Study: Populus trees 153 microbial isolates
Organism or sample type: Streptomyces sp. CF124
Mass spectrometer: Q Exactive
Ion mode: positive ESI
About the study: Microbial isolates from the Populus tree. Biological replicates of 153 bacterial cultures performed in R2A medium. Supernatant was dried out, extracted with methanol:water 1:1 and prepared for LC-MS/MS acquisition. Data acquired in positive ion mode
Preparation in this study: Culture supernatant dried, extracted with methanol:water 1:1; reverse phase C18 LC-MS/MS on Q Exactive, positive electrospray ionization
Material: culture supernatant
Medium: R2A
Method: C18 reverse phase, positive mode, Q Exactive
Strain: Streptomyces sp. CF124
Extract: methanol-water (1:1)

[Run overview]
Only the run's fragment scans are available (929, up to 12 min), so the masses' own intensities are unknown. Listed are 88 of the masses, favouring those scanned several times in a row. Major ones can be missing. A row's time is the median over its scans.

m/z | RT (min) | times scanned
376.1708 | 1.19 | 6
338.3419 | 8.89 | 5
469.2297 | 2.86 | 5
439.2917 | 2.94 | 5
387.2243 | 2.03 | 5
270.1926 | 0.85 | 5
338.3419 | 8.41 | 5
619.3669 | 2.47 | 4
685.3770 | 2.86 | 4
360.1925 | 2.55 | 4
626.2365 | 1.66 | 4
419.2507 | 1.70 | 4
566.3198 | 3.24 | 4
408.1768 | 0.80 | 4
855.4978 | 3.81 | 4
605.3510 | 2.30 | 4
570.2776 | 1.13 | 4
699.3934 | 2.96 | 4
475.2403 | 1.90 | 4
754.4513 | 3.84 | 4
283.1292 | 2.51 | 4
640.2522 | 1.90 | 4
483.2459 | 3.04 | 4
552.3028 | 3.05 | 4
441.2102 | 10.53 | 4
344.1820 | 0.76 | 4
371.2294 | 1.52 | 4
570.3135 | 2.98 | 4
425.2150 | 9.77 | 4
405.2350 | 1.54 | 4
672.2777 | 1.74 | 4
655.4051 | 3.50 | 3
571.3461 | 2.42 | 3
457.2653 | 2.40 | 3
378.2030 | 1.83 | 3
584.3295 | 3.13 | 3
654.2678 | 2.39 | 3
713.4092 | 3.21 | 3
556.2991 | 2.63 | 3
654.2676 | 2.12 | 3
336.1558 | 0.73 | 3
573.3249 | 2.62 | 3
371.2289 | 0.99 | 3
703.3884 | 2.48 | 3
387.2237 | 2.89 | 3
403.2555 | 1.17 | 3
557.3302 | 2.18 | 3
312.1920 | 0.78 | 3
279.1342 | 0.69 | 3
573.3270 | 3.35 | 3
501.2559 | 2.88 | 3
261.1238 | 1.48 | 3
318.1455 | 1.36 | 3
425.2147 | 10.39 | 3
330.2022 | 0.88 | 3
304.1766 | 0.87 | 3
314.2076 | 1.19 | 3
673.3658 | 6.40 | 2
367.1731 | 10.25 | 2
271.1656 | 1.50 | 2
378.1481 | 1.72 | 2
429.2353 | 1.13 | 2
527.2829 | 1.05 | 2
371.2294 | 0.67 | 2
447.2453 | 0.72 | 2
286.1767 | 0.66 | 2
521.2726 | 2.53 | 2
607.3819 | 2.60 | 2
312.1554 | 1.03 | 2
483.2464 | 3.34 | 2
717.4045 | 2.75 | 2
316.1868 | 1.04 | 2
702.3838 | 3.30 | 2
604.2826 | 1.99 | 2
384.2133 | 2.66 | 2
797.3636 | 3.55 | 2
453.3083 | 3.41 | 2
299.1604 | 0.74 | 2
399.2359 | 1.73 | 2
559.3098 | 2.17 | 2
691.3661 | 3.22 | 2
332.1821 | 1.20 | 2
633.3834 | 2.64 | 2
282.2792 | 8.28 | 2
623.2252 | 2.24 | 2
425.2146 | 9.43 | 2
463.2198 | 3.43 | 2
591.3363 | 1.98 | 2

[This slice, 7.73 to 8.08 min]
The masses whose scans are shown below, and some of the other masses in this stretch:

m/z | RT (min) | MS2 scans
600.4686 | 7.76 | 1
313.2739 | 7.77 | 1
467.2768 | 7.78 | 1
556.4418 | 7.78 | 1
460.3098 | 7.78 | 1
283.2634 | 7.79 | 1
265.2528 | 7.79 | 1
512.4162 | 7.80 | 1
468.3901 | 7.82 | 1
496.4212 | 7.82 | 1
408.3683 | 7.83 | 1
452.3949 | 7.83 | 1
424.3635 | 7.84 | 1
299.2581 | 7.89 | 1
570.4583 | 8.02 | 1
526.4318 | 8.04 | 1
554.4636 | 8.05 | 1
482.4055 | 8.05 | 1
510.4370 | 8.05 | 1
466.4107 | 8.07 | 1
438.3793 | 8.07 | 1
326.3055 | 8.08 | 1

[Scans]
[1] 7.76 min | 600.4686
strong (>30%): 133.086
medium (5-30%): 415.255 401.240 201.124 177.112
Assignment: [M+NH4]+ of C30H62O10; probably Polidocanol, CCCCCCCCCCCCOCCOCCOCCOCCOCCOCCOCCOCCOCCO or a near isomer. (p = 0.76). Likely class: Organooxygen compounds.
Peak assignments: 133.086 = C6H13O3+ | 177.112 = C8H17O4+ | 401.240 = C17H37O10+ | 415.255 = C18H39O10+

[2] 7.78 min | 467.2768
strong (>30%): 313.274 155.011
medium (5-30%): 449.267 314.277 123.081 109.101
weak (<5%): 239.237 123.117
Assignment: Likely the lipid LPG 16:0 (C22H45O9P, [M+H-H2O]+). (p = 0.74).
Peak assignments: 109.101 = C8H13+ | 123.081 = C8H11O+ | 123.117 = C9H15+ | 155.011 = C3H8O5P+ | 239.237 = C16H31O+ | 313.274 = C19H37O3+ | 449.267 = C22H42O7P+ loss of H2O

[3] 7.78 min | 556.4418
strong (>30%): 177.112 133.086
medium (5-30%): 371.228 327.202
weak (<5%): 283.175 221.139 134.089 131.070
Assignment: Tentatively Octaethylene glycol monododecyl ether, CCCCCCCCCCCCOCCOCCOCCOCCOCCOCCOCCOCCO or a related isomer (C28H58O9, [M+NH4]+). (p = 0.68).
Peak assignments: 131.070 = C6H11O3+ | 133.086 = C6H13O3+ | 177.112 = C8H17O4+ | 221.139 = C10H21O5+ | 283.175 = C12H27O7+ | 327.202 = C14H31O8+ | 371.228 = C16H35O9+

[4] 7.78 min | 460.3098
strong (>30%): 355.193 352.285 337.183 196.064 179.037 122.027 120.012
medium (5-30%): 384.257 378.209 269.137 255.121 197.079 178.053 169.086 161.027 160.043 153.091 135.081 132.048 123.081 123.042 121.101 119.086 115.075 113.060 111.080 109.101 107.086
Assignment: Candidate ion formulas, none certain: C24H46NO5S+ 0.64. Assuming C24H46NO5S+: assigned ions: 384.257 C21H38NO3S+, 352.285 C21H38NO3+, 196.064 C6H14NO4S+, 179.037 C6H11O4S+, 178.053 C6H12NO3S+, 169.086 C9H13O3+, 161.027 C6H9O3S+, 160.043 C6H10NO2S+, 153.091 C9H13O2+, 135.081 C9H11O+, 132.048 C5H10NOS+, 123.081 C8H11O+, 122.027 C3H8NO2S+, 121.101 C9H13+, 120.012 C3H6NO2S+, 119.086 C9H11+, 115.075 C6H11O2+, 113.060 C6H9O2+, 111.080 C7H11O+, 109.101 C8H13+, 107.086 C8H11+.

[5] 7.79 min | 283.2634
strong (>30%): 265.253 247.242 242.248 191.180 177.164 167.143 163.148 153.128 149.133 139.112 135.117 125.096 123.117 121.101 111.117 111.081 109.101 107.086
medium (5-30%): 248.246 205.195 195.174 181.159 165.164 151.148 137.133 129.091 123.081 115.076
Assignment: Likely formula C18H34O2 ([M+H]+, ion C18H35O2+). (p = 0.94).
Peak assignments: 107.086 = C8H11+ | 109.101 = C8H13+ | 111.081 = C7H11O+ | 111.117 = C8H15+ | 115.076 = C6H11O2+ | 121.101 = C9H13+ | 123.081 = C8H11O+ | 123.117 = C9H15+ | 125.096 = C8H13O+ | 129.091 = C7H13O2+ | 135.117 = C10H15+ | 137.133 = C10H17+ | 139.112 = C9H15O+ | 149.133 = C11H17+ | 151.148 = C11H19+ | 153.128 = C10H17O+ | 165.164 = C12H21+ | 167.143 = C11H19O+ | 181.159 = C12H21O+ | 195.174 = C13H23O+ loss of C5H12O | 205.195 = C15H25+ | 247.242 = C18H31+ loss of 2 H2O | 265.253 = C18H33O+ loss of H2O

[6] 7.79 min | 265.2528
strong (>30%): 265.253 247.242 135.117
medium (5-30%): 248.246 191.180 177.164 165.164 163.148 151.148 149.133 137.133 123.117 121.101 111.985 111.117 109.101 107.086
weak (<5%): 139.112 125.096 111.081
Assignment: Comes out with scan 5, and the two masses fit one molecule, C18H34O2, as [M+H]+ there and [M+H-H2O]+ here. That would make the ion C18H33O+.
Peak assignments: 107.086 = C8H11+ | 109.101 = C8H13+ | 111.081 = C7H11O+ | 111.117 = C8H15+ | 121.101 = C9H13+ | 123.117 = C9H15+ | 125.096 = C8H13O+ | 135.117 = C10H15+ | 137.133 = C10H17+ | 139.112 = C9H15O+ | 149.133 = C11H17+ | 151.148 = C11H19+ | 163.148 = C12H19+ | 165.164 = C12H21+ | 177.164 = C13H21+ loss of C5H12O | 191.180 = C14H23+ loss of C4H10O | 247.242 = C18H31+ loss of H2O | 265.253 = C18H33O+ precursor

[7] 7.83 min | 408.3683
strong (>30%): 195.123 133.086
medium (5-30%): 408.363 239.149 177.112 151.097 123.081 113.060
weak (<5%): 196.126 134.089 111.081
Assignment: Tentatively 2-[2-[2-(2-tetradecoxyethoxy)ethoxy]ethoxy]ethanol, CCCCCCCCCCCCCCOCCOCCOCCOCCO or a related isomer (C22H46O5, [M+NH4]+). (p = 0.69). Likely class: Organooxygen compounds.
Peak assignments: 111.081 = C7H11O+ | 113.060 = C6H9O2+ | 123.081 = C8H11O+ | 151.097 = C6H15O4+ | 195.123 = C8H19O5+

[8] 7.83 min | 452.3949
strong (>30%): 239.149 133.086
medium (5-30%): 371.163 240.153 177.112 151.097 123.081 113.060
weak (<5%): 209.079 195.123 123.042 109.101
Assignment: Likely formula C24H50O6 ([M+NH4]+, ion C24H54NO6+). (p = 0.74).
Peak assignments: 109.101 = C8H13+ | 113.060 = C6H9O2+ | 123.081 = C8H11O+ | 151.097 = C6H15O4+ | 195.123 = C8H19O5+ | 239.149 = C10H23O6+

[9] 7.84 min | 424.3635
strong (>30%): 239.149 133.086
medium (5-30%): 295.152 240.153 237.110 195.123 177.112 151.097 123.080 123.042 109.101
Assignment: [M+NH4]+ of C22H46O6; probably Laureth-5, CCCCCCCCCCCCOCCOCCOCCOCCOCCO or a near isomer. (p = 0.78). Likely class: Organooxygen compounds.
Structure candidates for C22H46O6 [M+NH4]+, most likely first: Laureth-5, CCCCCCCCCCCCOCCOCCOCCOCCOCCO (43%) | CCCCCCCCCCC(C)OCCOCCOCCOCCOCCO (17%) | CCCCCCCCCC(CC)OCCOCCOCCOCCOCCO (4%) | CCCCCCCC(CCCC)OCCOCCOCCOCCOCCO (3%) | not listed (33%)
Peak assignments: 109.101 = C8H13+ | 123.080 = C8H11O+ | 151.097 = C6H15O4+ | 195.123 = C8H19O5+ | 239.149 = C10H23O6+

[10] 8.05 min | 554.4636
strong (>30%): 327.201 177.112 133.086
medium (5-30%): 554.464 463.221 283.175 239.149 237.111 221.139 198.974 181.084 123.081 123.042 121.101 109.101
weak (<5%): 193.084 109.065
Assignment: Fragments with one fitting formula: 133.086 C6H13O3+, 123.081 C8H11O+, 121.101 C9H13+, 109.101 C8H13+. Often a marker: 133.086 (polyethylene glycol unit); isomers are possible.

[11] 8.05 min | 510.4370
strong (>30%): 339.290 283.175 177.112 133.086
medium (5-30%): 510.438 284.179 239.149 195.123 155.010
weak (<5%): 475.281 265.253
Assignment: Likely formula C27H56O7 ([M+NH4]+, ion C27H60NO7+). This scan alone may not settle the call. (p = 0.85).
Structure candidates for C27H56O7 [M+NH4]+, most likely first: CCCCCCCCCCCCCCCOCCOCCOCCOCCOCCOCCO (27%) | CCCCCCCCCCCCCC(C)OCCOCCOCCOCCOCCOCCO (in silico) (4%) | not listed (69%)
Peak assignments: 195.123 = C8H19O5+ | 239.149 = C10H23O6+ | 265.253 = C18H33O+ | 283.175 = C12H27O7+ | 510.438 = C27H60NO7+ precursor

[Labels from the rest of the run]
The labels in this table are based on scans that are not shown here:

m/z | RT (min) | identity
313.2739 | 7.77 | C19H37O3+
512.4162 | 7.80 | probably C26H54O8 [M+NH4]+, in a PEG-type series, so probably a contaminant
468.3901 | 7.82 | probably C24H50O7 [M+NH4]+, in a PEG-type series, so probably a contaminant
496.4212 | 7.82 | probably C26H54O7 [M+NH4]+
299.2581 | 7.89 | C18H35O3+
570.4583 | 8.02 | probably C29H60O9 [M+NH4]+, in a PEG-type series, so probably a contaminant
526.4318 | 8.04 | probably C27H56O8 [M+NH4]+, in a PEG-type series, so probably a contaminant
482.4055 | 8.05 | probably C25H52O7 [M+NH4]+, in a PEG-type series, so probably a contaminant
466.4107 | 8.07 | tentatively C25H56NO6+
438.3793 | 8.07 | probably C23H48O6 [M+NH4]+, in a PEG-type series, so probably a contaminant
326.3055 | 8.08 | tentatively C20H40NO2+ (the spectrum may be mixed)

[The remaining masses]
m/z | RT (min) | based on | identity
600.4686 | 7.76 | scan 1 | likely Polidocanol or an isomer, C30H62O10 [M+NH4]+, usually a lab contaminant
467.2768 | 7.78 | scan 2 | likely LPG 16:0, C22H45O9P [M+H-H2O]+
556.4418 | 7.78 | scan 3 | tentatively Octaethylene glycol monododecyl ether or an isomer, C28H58O9 [M+NH4]+, usually a lab contaminant
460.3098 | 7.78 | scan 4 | unknown
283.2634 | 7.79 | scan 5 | probably C18H34O2 [M+H]+
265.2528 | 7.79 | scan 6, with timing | probably [M+H-H2O]+ of the molecule that gives 283.2634 (C18H34O2)
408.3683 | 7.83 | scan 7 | tentatively 2-[2-[2-(2-tetradecoxyethoxy)ethoxy]ethoxy]ethanol or an isomer, C22H46O5 [M+NH4]+, usually a lab contaminant
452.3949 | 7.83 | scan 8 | probably C24H50O6 [M+NH4]+
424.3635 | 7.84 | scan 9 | likely Laureth-5 or an isomer, C22H46O6 [M+NH4]+, usually a lab contaminant
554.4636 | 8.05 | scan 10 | unknown
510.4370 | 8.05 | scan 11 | probably C27H56O7 [M+NH4]+

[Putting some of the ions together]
- At 7.79 min, 2 masses probably come from one molecule, C18H34O2: 283.2634 [M+H]+ and 265.2528 [M+H-H2O]+.